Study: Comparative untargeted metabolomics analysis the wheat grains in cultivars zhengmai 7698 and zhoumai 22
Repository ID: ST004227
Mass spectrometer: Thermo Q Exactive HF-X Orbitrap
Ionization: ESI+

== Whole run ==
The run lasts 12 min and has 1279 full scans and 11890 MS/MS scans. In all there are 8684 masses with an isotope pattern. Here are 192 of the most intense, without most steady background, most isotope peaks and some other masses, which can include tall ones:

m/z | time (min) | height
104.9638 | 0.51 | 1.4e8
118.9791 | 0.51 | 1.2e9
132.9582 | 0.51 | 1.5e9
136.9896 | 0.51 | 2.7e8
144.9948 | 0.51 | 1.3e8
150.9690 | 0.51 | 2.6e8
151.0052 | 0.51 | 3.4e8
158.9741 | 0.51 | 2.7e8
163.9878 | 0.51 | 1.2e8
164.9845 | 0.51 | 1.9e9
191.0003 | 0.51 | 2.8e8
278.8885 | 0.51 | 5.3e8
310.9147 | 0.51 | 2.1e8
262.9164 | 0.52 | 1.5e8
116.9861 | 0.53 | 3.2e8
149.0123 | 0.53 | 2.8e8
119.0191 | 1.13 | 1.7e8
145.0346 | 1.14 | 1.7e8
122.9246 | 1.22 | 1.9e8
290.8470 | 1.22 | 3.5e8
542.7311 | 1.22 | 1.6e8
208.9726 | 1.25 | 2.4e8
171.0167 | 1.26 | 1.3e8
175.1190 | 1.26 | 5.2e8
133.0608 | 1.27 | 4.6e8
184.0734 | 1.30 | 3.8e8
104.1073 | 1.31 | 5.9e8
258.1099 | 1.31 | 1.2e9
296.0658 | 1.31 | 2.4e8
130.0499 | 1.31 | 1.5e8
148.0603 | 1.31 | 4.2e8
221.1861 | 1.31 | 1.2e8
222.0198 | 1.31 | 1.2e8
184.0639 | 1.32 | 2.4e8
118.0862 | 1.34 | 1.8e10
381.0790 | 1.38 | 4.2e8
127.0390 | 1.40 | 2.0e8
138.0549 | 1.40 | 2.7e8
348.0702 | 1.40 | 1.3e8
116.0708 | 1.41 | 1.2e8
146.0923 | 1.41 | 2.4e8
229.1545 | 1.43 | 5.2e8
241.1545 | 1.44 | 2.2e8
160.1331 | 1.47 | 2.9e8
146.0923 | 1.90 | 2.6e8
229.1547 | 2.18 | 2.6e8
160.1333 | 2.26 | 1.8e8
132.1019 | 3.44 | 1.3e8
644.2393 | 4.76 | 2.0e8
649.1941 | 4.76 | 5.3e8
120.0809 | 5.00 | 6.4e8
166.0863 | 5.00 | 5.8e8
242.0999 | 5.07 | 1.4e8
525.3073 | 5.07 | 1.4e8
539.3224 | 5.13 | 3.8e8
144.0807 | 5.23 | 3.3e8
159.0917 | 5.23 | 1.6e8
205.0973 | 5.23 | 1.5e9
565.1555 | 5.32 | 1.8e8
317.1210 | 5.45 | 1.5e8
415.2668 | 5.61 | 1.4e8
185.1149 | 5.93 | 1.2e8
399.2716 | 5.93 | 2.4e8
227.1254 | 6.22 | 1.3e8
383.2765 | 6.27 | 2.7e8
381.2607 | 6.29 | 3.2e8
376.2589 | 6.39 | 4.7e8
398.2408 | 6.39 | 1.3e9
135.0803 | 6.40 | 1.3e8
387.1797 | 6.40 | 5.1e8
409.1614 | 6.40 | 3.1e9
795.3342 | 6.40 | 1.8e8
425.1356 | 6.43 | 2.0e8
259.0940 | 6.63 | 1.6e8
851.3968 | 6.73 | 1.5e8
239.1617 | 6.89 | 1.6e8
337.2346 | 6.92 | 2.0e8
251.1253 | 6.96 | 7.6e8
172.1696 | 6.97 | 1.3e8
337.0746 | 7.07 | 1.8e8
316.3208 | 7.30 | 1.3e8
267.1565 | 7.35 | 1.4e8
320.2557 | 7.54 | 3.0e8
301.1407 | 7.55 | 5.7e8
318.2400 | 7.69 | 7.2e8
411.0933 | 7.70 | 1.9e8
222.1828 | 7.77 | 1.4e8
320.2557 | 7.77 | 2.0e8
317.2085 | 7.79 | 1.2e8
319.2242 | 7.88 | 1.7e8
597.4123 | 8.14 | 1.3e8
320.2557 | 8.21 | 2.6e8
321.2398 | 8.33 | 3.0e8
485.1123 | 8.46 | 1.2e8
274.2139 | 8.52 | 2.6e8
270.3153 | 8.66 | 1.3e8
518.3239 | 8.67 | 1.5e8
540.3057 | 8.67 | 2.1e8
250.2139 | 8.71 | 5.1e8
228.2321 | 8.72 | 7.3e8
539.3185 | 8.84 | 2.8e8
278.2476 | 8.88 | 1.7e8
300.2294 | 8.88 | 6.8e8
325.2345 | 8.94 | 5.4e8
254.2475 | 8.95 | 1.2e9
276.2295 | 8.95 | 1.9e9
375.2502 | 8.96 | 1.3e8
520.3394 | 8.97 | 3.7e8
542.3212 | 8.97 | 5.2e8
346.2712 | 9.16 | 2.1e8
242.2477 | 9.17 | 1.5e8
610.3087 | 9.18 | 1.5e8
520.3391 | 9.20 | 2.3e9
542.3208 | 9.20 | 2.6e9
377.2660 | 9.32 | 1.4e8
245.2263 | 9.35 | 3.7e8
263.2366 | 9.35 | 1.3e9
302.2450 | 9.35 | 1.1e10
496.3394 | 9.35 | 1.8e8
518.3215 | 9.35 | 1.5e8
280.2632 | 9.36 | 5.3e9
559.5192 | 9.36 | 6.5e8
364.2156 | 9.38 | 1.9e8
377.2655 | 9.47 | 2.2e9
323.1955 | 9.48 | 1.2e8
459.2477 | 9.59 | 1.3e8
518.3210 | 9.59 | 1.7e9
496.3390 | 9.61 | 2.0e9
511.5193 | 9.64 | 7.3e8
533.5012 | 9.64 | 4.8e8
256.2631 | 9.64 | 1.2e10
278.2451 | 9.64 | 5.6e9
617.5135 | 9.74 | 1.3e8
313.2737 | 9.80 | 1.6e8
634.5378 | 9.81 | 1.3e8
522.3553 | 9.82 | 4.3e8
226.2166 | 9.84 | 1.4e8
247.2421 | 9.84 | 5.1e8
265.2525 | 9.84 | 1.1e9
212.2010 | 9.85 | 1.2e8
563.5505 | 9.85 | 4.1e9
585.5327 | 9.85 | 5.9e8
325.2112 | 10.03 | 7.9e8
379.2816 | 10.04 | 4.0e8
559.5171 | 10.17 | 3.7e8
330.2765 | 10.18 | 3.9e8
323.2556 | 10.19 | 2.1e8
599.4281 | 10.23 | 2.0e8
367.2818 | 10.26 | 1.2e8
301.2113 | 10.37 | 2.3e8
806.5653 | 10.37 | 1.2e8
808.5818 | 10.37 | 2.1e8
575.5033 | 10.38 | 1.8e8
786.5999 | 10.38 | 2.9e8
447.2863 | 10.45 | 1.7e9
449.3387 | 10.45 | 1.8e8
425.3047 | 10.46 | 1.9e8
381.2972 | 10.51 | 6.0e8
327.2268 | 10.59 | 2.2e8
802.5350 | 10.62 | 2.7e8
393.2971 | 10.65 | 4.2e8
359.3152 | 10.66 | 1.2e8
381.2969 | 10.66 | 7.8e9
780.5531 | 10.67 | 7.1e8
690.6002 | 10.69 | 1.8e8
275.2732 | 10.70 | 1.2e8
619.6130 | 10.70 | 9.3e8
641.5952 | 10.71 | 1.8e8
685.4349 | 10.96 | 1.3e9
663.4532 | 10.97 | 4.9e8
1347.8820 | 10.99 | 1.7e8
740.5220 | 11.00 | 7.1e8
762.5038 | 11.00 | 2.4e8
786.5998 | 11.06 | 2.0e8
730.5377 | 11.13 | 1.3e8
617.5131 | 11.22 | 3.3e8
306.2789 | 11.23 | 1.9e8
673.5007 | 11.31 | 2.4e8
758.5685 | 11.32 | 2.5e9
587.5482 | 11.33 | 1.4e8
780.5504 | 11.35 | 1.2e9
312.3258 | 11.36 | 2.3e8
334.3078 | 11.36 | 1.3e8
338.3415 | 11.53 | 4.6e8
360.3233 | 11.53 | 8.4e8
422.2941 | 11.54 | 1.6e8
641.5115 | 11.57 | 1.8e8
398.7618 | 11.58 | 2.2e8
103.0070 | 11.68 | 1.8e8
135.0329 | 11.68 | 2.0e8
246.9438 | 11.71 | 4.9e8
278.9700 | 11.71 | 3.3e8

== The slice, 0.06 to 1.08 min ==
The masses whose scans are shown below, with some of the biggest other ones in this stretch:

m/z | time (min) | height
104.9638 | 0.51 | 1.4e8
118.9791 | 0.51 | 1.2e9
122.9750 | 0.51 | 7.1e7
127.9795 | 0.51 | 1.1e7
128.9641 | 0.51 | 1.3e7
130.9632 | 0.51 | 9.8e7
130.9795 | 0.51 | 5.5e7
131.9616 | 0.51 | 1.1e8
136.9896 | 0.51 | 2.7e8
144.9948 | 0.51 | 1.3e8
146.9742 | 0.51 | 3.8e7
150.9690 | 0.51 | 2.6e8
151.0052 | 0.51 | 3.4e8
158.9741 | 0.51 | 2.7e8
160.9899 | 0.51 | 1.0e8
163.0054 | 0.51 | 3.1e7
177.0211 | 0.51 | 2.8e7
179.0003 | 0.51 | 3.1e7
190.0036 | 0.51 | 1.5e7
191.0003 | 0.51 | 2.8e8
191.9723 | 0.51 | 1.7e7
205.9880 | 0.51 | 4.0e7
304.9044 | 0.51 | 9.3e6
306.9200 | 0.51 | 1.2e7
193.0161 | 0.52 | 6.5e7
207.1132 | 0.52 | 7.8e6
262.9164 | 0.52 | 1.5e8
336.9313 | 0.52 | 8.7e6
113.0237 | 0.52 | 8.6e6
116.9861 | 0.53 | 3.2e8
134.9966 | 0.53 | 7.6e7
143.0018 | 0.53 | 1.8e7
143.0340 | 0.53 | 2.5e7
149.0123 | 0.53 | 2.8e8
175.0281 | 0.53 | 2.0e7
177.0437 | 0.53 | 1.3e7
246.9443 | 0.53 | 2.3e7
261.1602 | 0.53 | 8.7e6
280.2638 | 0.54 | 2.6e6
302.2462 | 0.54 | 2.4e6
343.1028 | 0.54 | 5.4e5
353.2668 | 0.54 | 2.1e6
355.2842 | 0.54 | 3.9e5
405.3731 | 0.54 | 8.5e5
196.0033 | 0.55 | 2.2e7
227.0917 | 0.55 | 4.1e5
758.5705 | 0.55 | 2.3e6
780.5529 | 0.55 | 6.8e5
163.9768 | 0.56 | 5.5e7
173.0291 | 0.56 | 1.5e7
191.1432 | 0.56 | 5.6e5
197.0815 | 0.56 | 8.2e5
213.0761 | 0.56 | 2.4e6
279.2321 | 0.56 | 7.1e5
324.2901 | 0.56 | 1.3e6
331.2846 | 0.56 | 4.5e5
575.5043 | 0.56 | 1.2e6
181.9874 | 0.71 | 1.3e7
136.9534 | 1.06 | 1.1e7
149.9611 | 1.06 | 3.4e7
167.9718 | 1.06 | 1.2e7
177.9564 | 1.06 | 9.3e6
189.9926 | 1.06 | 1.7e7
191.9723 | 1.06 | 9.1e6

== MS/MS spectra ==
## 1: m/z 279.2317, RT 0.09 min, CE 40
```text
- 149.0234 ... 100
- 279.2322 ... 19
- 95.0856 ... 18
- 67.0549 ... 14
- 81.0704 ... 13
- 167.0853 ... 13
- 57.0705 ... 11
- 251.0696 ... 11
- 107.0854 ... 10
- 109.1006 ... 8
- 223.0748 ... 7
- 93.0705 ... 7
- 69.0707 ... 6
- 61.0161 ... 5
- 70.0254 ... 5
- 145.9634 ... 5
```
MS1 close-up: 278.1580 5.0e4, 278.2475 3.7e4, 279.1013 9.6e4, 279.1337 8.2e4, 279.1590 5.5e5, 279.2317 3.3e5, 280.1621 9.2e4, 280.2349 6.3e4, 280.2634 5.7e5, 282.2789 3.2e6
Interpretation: Composition C18H31O2+; not identified further. Much of the strong signal is not assigned to this ion. The spectrum may be mixed.

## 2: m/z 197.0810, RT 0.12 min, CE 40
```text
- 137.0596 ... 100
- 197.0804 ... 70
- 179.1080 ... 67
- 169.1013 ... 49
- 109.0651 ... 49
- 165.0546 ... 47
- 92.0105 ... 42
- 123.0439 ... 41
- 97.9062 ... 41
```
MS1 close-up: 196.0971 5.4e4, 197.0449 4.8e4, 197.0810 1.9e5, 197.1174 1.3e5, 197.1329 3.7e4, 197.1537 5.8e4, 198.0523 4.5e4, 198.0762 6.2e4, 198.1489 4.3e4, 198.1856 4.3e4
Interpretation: Composition C10H13O4+; not identified further.
Candidates for C10H12O4 [M+H]+, with the chance of each:
  5% methyl (1S,5S)-4,8-dioxobicyclo[3.2.1]octane-1-carboxylate, COC(=O)C12CCC(=O)C(CC1)C2=O
  4% COCC1=C(C)C(=O)C=C(OC)C1=O
  4% methyl 2-(3-methyl-4,6-dioxocyclohex-2-en-1-yl)acetate, COC(=O)CC1C=C(C)C(=O)CC1=O
  3% COC(=O)C1(C)C2C(=O)C=C(OC)C21
  84% something else
Peak assignments:
  109.0651 C7H9O+ loss of C3H4O3
  123.0439 C7H7O2+ loss of C3H6O2
  137.0596 C8H9O2+ loss of C2H4O2
  165.0546 C9H9O3+ loss of CH4O
  197.0804 C10H13O4+ precursor

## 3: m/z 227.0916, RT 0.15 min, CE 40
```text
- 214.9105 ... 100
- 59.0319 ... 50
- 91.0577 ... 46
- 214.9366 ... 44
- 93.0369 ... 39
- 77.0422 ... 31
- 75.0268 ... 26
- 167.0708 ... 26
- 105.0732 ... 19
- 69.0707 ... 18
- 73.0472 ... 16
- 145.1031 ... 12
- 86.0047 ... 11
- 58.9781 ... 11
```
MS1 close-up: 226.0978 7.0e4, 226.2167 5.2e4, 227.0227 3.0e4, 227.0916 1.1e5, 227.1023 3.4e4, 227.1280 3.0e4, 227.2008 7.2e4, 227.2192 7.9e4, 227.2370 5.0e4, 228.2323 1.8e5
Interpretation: Best ion formula, uncertain: C11H15O5+. Another ion of the same compound would help confirm this. Much of the strong signal is not assigned to this ion. The spectrum may be mixed.

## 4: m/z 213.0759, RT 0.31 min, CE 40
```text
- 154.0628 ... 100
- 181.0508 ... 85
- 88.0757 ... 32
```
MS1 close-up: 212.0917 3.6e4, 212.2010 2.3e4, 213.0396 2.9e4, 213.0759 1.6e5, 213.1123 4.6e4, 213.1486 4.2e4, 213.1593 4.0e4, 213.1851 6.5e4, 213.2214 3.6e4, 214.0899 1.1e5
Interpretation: Likely Methyl syringate, COC(=O)c1cc(OC)c(O)c(OC)c1 (C10H12O5, [M+H]+). Class: Benzene and substituted derivatives. The spectrum may be mixed.
Candidates for C10H12O5 [M+H]+, with the chance of each:
  71% Methyl syringate, COC(=O)c1cc(OC)c(O)c(OC)c1
  29% something else
Peak assignments:
  154.0628 C8H10O3+•
  181.0508 C9H9O4+ loss of CH4O

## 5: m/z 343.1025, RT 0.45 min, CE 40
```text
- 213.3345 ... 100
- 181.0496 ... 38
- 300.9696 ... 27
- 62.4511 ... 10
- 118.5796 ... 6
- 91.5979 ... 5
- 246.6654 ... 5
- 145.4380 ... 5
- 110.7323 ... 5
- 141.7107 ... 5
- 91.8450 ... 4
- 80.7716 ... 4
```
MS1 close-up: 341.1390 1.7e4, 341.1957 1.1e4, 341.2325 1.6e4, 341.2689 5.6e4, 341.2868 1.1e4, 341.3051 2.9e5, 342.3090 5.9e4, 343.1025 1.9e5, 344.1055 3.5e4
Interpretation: Best ion formula, uncertain: C15H19O9+. This scan alone may not settle the call. Much of the strong signal is not assigned to this ion.

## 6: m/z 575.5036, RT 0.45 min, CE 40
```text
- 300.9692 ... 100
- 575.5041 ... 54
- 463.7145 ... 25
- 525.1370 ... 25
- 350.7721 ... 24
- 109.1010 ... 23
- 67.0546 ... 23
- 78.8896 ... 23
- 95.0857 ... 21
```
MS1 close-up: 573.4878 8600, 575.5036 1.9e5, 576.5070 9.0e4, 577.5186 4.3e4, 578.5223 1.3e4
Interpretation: Best ion formula, uncertain: C37H67O4+. This scan alone may not settle the call. Much of the strong signal is not assigned to this ion.

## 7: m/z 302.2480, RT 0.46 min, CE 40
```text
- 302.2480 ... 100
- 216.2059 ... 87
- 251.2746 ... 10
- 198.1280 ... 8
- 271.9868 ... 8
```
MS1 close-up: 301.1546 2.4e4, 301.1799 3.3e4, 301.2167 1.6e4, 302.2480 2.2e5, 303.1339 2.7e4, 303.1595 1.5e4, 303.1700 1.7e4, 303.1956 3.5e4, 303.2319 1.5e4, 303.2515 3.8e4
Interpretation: Best ion formula, uncertain: C20H32NO+.

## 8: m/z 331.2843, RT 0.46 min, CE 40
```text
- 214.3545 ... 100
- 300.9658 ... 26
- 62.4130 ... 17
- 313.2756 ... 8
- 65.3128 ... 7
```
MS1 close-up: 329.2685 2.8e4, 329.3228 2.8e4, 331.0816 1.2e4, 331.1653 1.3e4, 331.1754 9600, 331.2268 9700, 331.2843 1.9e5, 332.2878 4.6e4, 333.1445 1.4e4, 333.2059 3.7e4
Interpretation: Best ion formula, uncertain: C19H39O4+. Much of the strong signal is not assigned to this ion.

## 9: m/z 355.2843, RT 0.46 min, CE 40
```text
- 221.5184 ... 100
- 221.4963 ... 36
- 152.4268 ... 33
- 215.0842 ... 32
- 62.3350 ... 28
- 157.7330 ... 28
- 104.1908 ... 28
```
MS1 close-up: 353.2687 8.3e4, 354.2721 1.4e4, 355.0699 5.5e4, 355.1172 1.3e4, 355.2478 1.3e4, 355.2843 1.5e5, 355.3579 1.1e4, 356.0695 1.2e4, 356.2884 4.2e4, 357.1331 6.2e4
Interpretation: Best ion formula, uncertain: C21H39O4+. This scan alone may not settle the call. Much of the strong signal is not assigned to this ion.

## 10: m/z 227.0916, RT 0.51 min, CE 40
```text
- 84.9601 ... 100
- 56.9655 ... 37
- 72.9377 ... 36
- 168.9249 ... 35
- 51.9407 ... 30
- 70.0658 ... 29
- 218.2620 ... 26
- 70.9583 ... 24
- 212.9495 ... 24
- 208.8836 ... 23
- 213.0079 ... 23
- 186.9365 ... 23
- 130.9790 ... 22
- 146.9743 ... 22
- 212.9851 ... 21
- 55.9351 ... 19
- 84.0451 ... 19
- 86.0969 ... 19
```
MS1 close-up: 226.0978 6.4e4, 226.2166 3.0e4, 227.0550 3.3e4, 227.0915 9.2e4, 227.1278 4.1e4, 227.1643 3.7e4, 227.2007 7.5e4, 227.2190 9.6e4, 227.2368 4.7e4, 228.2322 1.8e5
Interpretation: Small ions: 84.0451 C4H6NO+, 70.0658 C4H8N+. No confident formula. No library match. The spectrum may be mixed.

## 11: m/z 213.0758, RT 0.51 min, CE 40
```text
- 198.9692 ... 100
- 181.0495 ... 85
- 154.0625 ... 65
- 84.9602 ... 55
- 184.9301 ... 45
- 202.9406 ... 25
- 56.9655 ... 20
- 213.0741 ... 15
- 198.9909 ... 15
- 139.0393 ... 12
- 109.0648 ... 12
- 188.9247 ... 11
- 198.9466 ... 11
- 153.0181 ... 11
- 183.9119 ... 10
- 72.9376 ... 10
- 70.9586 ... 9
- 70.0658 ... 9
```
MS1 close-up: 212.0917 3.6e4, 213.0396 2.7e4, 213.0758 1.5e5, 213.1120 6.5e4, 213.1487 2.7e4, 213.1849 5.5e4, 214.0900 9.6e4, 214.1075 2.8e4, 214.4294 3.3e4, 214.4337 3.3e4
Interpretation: C10H13O5+; most likely C10H12O5 as [M+H]+. No structure assigned. Much of the strong signal is not assigned to this ion. The spectrum may be mixed.

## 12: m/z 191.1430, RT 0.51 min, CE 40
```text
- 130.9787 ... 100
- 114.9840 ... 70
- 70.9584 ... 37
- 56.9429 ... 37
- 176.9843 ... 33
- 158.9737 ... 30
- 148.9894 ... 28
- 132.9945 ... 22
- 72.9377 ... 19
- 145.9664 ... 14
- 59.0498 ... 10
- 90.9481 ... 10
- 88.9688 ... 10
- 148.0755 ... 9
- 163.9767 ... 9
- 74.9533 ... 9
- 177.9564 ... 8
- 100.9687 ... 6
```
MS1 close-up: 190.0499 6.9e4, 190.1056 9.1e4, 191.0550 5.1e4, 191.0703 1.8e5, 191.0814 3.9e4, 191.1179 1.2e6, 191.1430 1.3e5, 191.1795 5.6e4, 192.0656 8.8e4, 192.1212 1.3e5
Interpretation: Best ion formula, uncertain: C13H19O+. Another ion of the same compound would help confirm this. Much of the strong signal is not assigned to this ion. The spectrum may be mixed.

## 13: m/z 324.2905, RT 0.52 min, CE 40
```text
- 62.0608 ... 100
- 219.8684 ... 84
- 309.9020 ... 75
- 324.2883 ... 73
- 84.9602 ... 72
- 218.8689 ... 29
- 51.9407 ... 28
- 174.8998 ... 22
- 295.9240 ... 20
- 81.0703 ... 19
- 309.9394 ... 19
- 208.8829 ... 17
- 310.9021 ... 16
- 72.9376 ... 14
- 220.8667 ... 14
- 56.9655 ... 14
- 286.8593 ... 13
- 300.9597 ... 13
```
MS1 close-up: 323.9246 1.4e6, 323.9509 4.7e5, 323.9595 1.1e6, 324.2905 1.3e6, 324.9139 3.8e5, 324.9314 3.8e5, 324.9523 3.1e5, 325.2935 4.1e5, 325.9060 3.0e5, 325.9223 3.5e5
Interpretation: Small ions: 81.0703 C6H9+, 62.0608 C2H8NO+. No confident formula. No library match. The spectrum may be mixed.

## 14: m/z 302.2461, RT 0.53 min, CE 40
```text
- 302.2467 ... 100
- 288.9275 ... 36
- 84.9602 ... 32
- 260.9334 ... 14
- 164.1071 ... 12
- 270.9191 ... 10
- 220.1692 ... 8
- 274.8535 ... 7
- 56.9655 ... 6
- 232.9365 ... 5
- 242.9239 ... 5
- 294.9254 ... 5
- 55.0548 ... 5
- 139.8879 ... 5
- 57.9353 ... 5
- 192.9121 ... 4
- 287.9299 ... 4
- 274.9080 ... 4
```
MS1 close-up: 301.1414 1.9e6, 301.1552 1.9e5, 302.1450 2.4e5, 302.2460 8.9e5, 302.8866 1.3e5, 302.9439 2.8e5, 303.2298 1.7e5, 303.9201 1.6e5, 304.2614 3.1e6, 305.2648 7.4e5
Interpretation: Best ion formula, uncertain: C18H33NNaO+. Another ion of the same compound would help confirm this.

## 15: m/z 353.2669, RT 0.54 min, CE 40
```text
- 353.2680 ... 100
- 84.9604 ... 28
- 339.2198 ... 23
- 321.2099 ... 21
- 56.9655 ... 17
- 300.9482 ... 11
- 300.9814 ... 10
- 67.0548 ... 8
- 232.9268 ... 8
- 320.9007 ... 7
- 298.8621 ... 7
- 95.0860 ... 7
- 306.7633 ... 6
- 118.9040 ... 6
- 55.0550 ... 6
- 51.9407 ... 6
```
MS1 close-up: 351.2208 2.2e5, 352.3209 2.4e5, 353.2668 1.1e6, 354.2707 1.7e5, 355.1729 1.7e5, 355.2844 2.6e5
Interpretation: Best ion formula, uncertain: C19H38NaO4+. Another ion of the same compound would help confirm this.

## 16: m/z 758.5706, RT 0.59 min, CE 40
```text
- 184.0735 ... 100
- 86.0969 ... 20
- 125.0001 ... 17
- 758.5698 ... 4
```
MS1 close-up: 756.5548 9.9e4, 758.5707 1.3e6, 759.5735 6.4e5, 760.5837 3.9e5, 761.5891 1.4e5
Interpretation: Fragments are those of a phosphatidylcholine. Mass fits PC 34:2, C42H80NO8P, as [M+H]+.
Peak assignments:
  86.0969 C5H12N+
  125.0001 C2H6O4P+
  184.0735 C5H15NO4P+
  758.5698 C42H81NO8P+ precursor

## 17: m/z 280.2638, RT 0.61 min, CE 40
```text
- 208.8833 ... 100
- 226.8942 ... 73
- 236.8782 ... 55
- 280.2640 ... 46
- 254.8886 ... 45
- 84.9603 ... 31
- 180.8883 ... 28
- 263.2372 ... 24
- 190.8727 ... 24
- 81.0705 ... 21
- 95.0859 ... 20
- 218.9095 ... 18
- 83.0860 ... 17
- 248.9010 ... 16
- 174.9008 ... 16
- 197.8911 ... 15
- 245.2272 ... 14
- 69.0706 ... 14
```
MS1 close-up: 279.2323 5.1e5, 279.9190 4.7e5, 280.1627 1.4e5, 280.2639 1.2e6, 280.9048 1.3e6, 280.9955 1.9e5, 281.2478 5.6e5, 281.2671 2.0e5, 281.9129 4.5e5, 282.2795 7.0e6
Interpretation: Composition C18H34NO+; not identified further. This scan alone may not settle the call. Much of the strong signal is not assigned to this ion. The spectrum may be mixed.

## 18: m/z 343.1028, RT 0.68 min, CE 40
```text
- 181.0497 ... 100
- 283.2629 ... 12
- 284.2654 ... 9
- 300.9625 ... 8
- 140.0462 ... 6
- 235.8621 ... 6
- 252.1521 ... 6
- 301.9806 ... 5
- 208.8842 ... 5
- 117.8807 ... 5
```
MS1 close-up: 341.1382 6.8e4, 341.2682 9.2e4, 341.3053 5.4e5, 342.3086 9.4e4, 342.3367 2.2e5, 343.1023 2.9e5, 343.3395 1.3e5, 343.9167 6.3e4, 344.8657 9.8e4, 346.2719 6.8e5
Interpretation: C15H19O9+; most likely C15H18O9 as [M+H]+. No structure assigned. This scan alone may not settle the call.
Peak assignments:
  181.0497 C9H9O4+

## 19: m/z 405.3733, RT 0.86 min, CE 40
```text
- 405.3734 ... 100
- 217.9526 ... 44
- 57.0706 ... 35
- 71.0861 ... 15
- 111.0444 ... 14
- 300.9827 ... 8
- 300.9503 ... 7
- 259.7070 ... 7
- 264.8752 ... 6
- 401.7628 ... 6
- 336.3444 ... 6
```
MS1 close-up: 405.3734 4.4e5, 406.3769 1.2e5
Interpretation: Best ion formula, uncertain: C27H49O2+. This scan alone may not settle the call.

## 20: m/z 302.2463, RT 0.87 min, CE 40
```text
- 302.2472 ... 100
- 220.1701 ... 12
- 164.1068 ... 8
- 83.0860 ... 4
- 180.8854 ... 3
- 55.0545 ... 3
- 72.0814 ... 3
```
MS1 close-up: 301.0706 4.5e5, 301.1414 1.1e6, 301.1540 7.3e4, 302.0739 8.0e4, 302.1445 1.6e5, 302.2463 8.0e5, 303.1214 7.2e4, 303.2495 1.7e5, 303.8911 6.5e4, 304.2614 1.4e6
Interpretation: Best ion formula, uncertain: C20H32NO+.
Peak assignments:
  55.0545 C4H7+
  72.0814 C4H10N+
  83.0860 C6H11+
  164.1068 C10H14NO+
  220.1701 C14H22NO+ loss of C6H10
  302.2472 C20H32NO+ precursor

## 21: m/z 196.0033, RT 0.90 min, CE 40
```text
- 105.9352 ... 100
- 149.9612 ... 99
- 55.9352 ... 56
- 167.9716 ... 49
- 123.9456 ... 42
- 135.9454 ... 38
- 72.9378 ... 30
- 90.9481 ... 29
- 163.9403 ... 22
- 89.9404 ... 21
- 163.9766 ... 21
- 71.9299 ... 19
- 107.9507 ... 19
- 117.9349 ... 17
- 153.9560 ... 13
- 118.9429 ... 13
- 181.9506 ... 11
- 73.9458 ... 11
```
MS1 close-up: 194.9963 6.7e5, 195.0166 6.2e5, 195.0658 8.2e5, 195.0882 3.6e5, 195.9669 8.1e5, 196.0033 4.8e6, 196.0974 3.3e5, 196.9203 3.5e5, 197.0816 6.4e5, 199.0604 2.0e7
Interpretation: Likely inorganic or metal-containing ion.

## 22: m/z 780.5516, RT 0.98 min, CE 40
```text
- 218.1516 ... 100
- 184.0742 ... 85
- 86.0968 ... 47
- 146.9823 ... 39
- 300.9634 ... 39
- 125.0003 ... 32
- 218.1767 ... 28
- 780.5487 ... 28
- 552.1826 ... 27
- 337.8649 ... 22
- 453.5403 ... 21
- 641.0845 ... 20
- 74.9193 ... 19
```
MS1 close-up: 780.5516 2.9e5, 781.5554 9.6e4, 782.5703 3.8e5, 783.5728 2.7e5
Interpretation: This mass peaks at the same time as that of scan 16, and together they fit one molecule, C42H80NO8P, as [M+H]+ there and [M+Na]+ here. From this scan alone: [M+H]+ of PC 36:5, C44H78NO8P.
Peak assignments:
  86.0968 C5H12N+
  125.0003 C2H6O4P+
  184.0742 C5H15NO4P+
  218.1767 C11H24NO3+
  780.5487 C44H79NO8P+ precursor

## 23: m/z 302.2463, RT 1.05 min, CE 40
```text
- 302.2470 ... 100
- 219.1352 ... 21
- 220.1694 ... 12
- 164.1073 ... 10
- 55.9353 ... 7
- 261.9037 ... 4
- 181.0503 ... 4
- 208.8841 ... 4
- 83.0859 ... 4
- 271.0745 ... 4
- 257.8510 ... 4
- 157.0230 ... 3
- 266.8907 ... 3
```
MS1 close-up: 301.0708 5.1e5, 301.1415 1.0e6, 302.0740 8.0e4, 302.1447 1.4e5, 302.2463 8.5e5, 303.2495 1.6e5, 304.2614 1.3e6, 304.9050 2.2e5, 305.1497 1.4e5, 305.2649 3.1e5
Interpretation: Small ions: 164.1073 C10H14NO+, 83.0859 C6H11+. No confident formula. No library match.

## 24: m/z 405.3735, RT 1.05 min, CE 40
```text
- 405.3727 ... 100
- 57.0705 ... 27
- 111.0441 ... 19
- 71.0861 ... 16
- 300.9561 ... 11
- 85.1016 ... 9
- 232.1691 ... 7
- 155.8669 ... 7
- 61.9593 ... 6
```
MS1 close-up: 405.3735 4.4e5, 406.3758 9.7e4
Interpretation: Tentatively 5-henicosylbenzene-1,3-diol, CCCCCCCCCCCCCCCCCCCCCc1cc(O)cc(O)c1 or a related isomer (C27H48O2, [M+H]+). Class: Phenols.
Candidates for C27H48O2 [M+H]+, with the chance of each:
  29% 5-henicosylbenzene-1,3-diol, CCCCCCCCCCCCCCCCCCCCCc1cc(O)cc(O)c1
  3% 4-henicosoxyphenol, CCCCCCCCCCCCCCCCCCCCCOc1ccc(O)cc1
  68% something else
Peak assignments:
  57.0705 C4H9+
  71.0861 C5H11+
  85.1016 C6H13+
  111.0441 C6H7O2+
  405.3727 C27H49O2+ precursor

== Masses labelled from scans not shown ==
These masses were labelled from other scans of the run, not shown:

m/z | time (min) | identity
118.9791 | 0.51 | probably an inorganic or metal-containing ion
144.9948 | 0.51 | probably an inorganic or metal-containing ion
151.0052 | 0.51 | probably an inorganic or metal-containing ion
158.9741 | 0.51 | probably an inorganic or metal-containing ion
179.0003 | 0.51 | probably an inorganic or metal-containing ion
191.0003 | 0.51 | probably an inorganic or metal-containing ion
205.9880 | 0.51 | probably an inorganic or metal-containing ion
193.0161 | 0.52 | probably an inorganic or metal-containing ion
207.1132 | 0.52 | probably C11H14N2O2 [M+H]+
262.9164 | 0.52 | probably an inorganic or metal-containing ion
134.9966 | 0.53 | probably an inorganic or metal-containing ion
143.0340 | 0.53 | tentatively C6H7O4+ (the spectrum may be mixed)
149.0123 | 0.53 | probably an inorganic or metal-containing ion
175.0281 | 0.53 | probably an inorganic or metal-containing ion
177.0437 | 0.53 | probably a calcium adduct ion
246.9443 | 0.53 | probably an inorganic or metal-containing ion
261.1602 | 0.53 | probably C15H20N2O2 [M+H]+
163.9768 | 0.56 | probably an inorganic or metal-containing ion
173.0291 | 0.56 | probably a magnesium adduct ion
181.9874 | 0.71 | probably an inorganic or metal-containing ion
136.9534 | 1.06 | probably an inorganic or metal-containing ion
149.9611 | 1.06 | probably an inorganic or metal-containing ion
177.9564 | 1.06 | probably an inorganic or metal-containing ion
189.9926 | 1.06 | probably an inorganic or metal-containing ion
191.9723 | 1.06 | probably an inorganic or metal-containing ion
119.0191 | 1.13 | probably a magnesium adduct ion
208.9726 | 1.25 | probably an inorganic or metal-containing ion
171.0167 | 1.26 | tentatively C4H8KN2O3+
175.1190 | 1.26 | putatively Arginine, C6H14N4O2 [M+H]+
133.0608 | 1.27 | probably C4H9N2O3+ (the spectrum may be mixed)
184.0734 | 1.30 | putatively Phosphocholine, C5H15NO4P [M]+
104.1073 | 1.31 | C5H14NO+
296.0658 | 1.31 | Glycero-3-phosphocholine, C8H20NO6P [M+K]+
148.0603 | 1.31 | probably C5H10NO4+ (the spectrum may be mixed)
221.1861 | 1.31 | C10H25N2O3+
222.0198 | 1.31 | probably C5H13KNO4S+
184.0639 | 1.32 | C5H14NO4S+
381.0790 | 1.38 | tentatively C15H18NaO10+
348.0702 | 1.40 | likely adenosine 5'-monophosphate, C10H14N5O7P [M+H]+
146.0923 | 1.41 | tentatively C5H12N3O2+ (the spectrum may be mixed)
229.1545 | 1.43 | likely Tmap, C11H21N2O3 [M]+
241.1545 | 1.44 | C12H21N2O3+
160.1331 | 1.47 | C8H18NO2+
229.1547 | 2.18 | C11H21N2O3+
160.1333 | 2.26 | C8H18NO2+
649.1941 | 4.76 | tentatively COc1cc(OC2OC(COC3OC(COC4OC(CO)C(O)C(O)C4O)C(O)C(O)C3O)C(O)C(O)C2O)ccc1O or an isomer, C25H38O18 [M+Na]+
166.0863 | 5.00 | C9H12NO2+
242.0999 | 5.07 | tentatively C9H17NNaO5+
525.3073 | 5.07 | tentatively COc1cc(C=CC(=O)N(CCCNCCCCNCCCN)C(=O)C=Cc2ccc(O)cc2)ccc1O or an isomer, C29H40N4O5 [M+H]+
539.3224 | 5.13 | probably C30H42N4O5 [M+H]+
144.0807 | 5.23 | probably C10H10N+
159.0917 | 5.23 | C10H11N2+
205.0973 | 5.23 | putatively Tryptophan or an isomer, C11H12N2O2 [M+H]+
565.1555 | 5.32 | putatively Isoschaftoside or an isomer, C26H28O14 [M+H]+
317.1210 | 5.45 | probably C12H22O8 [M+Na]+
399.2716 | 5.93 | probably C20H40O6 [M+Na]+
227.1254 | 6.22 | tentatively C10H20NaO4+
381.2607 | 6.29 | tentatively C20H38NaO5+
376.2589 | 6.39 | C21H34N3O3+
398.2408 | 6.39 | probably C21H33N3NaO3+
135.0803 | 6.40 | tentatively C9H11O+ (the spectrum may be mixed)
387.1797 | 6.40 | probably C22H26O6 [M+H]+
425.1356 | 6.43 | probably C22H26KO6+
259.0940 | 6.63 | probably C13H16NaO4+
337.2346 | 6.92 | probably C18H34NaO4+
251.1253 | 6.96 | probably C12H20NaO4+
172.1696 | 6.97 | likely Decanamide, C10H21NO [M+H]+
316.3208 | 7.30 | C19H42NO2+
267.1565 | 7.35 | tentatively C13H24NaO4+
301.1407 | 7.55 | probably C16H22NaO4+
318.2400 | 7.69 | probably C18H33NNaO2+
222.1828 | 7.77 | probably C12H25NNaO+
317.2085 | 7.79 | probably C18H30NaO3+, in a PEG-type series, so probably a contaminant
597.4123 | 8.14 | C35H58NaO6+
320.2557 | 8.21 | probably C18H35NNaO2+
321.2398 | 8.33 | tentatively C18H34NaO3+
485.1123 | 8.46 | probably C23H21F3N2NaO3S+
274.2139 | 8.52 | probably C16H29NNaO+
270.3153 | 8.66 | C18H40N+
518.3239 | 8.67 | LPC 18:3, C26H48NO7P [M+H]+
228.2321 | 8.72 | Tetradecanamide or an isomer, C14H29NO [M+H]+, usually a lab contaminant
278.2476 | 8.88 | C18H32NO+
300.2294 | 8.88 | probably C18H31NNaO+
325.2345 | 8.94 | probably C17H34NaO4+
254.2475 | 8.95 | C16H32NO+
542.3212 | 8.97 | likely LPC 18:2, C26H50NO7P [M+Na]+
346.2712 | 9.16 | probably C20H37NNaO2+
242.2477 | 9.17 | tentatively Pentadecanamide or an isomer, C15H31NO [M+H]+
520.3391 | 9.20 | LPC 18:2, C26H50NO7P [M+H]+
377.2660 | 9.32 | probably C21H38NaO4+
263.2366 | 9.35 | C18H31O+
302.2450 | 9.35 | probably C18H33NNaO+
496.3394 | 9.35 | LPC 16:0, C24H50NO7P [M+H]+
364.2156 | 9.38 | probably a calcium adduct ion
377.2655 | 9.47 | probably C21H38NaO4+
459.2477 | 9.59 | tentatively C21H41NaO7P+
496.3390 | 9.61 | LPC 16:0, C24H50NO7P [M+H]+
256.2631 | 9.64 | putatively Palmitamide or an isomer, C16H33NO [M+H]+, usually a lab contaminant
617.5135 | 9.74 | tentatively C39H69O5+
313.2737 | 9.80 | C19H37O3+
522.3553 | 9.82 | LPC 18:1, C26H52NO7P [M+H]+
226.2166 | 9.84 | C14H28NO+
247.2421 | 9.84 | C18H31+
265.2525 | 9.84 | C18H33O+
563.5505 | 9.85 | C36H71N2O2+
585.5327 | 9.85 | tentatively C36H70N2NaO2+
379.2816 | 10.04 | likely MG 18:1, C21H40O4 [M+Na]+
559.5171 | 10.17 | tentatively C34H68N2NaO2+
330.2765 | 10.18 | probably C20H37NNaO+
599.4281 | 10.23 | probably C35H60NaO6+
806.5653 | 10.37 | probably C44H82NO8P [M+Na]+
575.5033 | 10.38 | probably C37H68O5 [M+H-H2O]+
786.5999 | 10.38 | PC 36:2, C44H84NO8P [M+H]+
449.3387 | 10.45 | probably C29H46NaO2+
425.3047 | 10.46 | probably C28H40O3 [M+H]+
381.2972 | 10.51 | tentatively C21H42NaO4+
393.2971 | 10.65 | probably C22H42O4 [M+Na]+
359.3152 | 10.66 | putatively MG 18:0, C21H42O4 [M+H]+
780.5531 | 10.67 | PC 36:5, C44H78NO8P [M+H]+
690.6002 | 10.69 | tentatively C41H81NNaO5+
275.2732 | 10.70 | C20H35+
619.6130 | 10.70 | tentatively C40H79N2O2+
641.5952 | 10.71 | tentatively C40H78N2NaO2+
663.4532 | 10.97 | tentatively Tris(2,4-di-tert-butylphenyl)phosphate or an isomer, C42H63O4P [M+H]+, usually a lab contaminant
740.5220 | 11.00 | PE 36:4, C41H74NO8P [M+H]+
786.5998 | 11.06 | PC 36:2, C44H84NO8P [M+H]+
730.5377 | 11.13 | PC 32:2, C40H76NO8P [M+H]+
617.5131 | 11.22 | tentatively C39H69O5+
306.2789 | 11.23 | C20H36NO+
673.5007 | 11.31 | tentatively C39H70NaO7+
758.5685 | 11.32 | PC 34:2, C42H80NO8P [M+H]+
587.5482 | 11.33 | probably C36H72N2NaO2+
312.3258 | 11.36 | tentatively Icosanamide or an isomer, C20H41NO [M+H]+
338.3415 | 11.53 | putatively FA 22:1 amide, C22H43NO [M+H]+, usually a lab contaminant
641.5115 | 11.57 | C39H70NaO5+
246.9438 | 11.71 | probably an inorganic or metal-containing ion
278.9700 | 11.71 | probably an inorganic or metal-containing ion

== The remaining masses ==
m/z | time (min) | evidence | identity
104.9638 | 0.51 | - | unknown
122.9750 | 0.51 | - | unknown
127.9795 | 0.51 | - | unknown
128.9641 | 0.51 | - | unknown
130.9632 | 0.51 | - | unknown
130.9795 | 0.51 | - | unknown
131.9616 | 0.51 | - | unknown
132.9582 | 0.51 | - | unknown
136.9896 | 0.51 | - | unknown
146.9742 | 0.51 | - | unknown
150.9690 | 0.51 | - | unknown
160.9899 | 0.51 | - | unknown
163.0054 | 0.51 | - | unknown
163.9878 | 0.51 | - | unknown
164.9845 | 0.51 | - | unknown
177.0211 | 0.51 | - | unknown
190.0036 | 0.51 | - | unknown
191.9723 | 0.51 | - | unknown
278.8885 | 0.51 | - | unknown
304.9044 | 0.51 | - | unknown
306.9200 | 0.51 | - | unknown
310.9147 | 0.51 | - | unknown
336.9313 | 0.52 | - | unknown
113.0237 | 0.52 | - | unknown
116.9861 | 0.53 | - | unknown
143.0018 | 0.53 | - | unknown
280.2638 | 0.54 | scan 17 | probably C18H34NO+ (the spectrum may be mixed)
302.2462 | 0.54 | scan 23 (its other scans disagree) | unknown
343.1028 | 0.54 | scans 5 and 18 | probably C15H18O9 [M+H]+
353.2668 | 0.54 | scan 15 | tentatively C19H38NaO4+
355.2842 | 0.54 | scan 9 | tentatively C21H39O4+ (the spectrum may be mixed)
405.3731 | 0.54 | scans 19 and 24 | tentatively 5-henicosylbenzene-1,3-diol or an isomer, C27H48O2 [M+H]+
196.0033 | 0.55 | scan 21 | probably an inorganic or metal-containing ion
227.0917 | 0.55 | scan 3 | tentatively C11H15O5+ (the spectrum may be mixed)
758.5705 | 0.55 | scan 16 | PC 34:2, C42H80NO8P [M+H]+
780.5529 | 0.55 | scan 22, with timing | PC 36:5, C44H78NO8P [M+H]+, though it may just be [M+Na]+ of the molecule that gives 758.5705 (PC 34:2)
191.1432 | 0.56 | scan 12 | tentatively C13H19O+ (the spectrum may be mixed)
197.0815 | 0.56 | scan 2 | C10H13O4+
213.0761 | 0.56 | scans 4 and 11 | likely Methyl syringate, C10H12O5 [M+H]+ (the spectrum may be mixed)
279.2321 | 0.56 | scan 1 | probably C18H31O2+ (the spectrum may be mixed)
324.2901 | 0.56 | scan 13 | unknown
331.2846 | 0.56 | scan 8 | tentatively C19H39O4+ (the spectrum may be mixed)
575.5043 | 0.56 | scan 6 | tentatively C37H67O4+ (the spectrum may be mixed)
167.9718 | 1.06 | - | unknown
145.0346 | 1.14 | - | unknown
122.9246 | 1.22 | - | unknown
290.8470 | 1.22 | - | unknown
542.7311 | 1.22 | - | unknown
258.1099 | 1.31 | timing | probably [M+H]+ of the molecule that gives 296.0658 (Glycero-3-phosphocholine)
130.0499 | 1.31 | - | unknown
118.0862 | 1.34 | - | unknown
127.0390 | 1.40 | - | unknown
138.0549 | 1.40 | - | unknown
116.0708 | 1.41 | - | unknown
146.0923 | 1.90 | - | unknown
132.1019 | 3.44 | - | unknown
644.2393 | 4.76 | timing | probably [M+NH4]+ of the molecule that gives 649.1941 (C25H38O18)
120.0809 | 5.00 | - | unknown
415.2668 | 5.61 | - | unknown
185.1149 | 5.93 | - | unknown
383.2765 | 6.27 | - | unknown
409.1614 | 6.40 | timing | probably [M+Na]+ of the molecule that gives 387.1797 (C22H26O6)
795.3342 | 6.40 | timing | probably [2M+Na]+ of the molecule that gives 387.1797 (C22H26O6)
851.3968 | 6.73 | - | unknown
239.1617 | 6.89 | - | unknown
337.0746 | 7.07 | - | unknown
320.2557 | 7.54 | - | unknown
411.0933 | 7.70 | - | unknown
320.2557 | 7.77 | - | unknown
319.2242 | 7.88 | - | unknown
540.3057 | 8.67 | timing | probably [M+Na]+ of the molecule that gives 518.3239 (LPC 18:3)
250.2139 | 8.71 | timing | probably [M+Na]+ of the molecule that gives 228.2321 (Tetradecanamide or an isomer), usually a lab contaminant
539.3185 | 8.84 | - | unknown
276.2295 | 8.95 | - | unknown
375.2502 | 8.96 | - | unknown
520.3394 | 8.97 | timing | probably [M+H]+ of the molecule that gives 542.3212 (likely LPC 18:2)
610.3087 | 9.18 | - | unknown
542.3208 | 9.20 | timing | probably [M+Na]+ of the molecule that gives 520.3391 (LPC 18:2)
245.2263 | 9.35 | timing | probably [M+H-H2O]+ of the molecule that gives 263.2366 (C18H30O)
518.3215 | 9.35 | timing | probably [M+Na]+ of the molecule that gives 496.3394 (LPC 16:0)
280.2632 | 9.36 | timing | probably [M+H]+ of the molecule that gives 302.2450 (C18H33NO)
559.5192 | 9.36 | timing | probably [2M+H]+ of the molecule that gives 302.2450 (C18H33NO)
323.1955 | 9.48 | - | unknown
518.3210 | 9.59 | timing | probably [M+Na]+ of the molecule that gives 496.3390 (LPC 16:0)
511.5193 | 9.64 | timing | probably [2M+H]+ of the molecule that gives 256.2631 (putatively Palmitamide or an isomer), usually a lab contaminant
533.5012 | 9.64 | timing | probably [2M+Na]+ of the molecule that gives 256.2631 (putatively Palmitamide or an isomer), usually a lab contaminant
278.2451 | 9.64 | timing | probably [M+Na]+ of the molecule that gives 256.2631 (putatively Palmitamide or an isomer), usually a lab contaminant
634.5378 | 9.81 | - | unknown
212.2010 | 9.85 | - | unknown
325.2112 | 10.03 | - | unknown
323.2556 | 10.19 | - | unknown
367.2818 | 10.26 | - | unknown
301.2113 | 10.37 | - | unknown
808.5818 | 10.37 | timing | probably [M+Na]+ of the molecule that gives 786.5999 (PC 36:2)
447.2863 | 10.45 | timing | probably [M+Na]+ of the molecule that gives 425.3047 (C28H40O3)
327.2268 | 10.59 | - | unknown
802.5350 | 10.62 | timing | probably [M+Na]+ of the molecule that gives 780.5531 (PC 36:5)
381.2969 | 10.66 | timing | probably [M+Na]+ of the molecule that gives 359.3152 (putatively MG 18:0)
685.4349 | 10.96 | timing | probably [M+Na]+ of the molecule that gives 663.4532 (tentatively Tris(2,4-di-tert-butylphenyl)phosphate or an isomer), usually a lab contaminant
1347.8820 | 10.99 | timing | probably [2M+Na]+ of the molecule that gives 663.4532 (tentatively Tris(2,4-di-tert-butylphenyl)phosphate or an isomer), usually a lab contaminant
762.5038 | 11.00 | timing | probably [M+Na]+ of the molecule that gives 740.5220 (PE 36:4)
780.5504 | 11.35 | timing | probably [M+Na]+ of the molecule that gives 758.5685 (PC 34:2)
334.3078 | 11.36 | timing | probably [M+Na]+ of the molecule that gives 312.3258 (tentatively Icosanamide or an isomer)
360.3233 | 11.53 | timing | probably [M+Na]+ of the molecule that gives 338.3415 (putatively FA 22:1 amide), usually a lab contaminant
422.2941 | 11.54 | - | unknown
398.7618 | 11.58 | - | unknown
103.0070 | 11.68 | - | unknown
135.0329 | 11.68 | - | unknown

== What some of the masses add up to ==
- At 1.31 min, 2 masses probably come from one molecule, Glycero-3-phosphocholine (C8H20NO6P): 296.0658 [M+K]+ and 258.1099 [M+H]+.
- At 4.76 min, 2 masses probably come from one molecule, tentatively COc1cc(OC2OC(COC3OC(COC4OC(CO)C(O)C(O)C4O)C(O)C(O)C3O)C(O)C(O)C2O)ccc1O or an isomer (C25H38O18): 649.1941 [M+Na]+ and 644.2393 [M+NH4]+.
- At 6.40 min, 3 masses probably come from one molecule, C22H26O6: 387.1797 [M+H]+, 409.1614 [M+Na]+ and 795.3342 [2M+Na]+.
- At 8.67 min, 2 masses probably come from one molecule, LPC 18:3 (C26H48NO7P): 518.3239 [M+H]+ and 540.3057 [M+Na]+.
- At 8.72 min, 2 masses probably come from one molecule, Tetradecanamide or an isomer (C14H29NO), usually a lab contaminant: 228.2321 [M+H]+ and 250.2139 [M+Na]+.
- At 8.97 min, 2 masses probably come from one molecule, likely LPC 18:2 (C26H50NO7P): 542.3212 [M+Na]+ and 520.3394 [M+H]+.
- At 9.20 min, 2 masses probably come from one molecule, LPC 18:2 (C26H50NO7P): 520.3391 [M+H]+ and 542.3208 [M+Na]+.
- At 9.35 min, 2 masses probably come from one molecule, LPC 16:0 (C24H50NO7P): 496.3394 [M+H]+ and 518.3215 [M+Na]+.
- At 9.35 min, 3 masses probably come from one molecule, C18H33NO: 302.2450 [M+Na]+, 280.2632 [M+H]+ and 559.5192 [2M+H]+.
- At 9.35 min, 2 masses probably come from one molecule, C18H30O: 263.2366 [M+H]+ and 245.2263 [M+H-H2O]+.
- At 9.61 min, 2 masses probably come from one molecule, LPC 16:0 (C24H50NO7P): 496.3390 [M+H]+ and 518.3210 [M+Na]+.
- At 9.64 min, 4 masses probably come from one molecule, putatively Palmitamide or an isomer (C16H33NO), usually a lab contaminant: 256.2631 [M+H]+, 278.2451 [M+Na]+, 511.5193 [2M+H]+ and 533.5012 [2M+Na]+.
- At 10.38 min, 2 masses probably come from one molecule, PC 36:2 (C44H84NO8P): 786.5999 [M+H]+ and 808.5818 [M+Na]+.
- At 10.46 min, 2 masses probably come from one molecule, C28H40O3: 425.3047 [M+H]+ and 447.2863 [M+Na]+.
- At 10.66 min, 2 masses probably come from one molecule, putatively MG 18:0 (C21H42O4): 359.3152 [M+H]+ and 381.2969 [M+Na]+.
- At 10.67 min, 2 masses probably come from one molecule, PC 36:5 (C44H78NO8P): 780.5531 [M+H]+ and 802.5350 [M+Na]+.
- At 10.97 min, 3 masses probably come from one molecule, tentatively Tris(2,4-di-tert-butylphenyl)phosphate or an isomer (C42H63O4P), usually a lab contaminant: 663.4532 [M+H]+, 685.4349 [M+Na]+ and 1347.8820 [2M+Na]+.
- At 11.00 min, 2 masses probably come from one molecule, PE 36:4 (C41H74NO8P): 740.5220 [M+H]+ and 762.5038 [M+Na]+.
- At 11.32 min, 2 masses probably come from one molecule, PC 34:2 (C42H80NO8P): 758.5685 [M+H]+ and 780.5504 [M+Na]+.
- At 11.36 min, 2 masses probably come from one molecule, tentatively Icosanamide or an isomer (C20H41NO): 312.3258 [M+H]+ and 334.3078 [M+Na]+.
- At 11.53 min, 2 masses probably come from one molecule, putatively FA 22:1 amide (C22H43NO), usually a lab contaminant: 338.3415 [M+H]+ and 360.3233 [M+Na]+.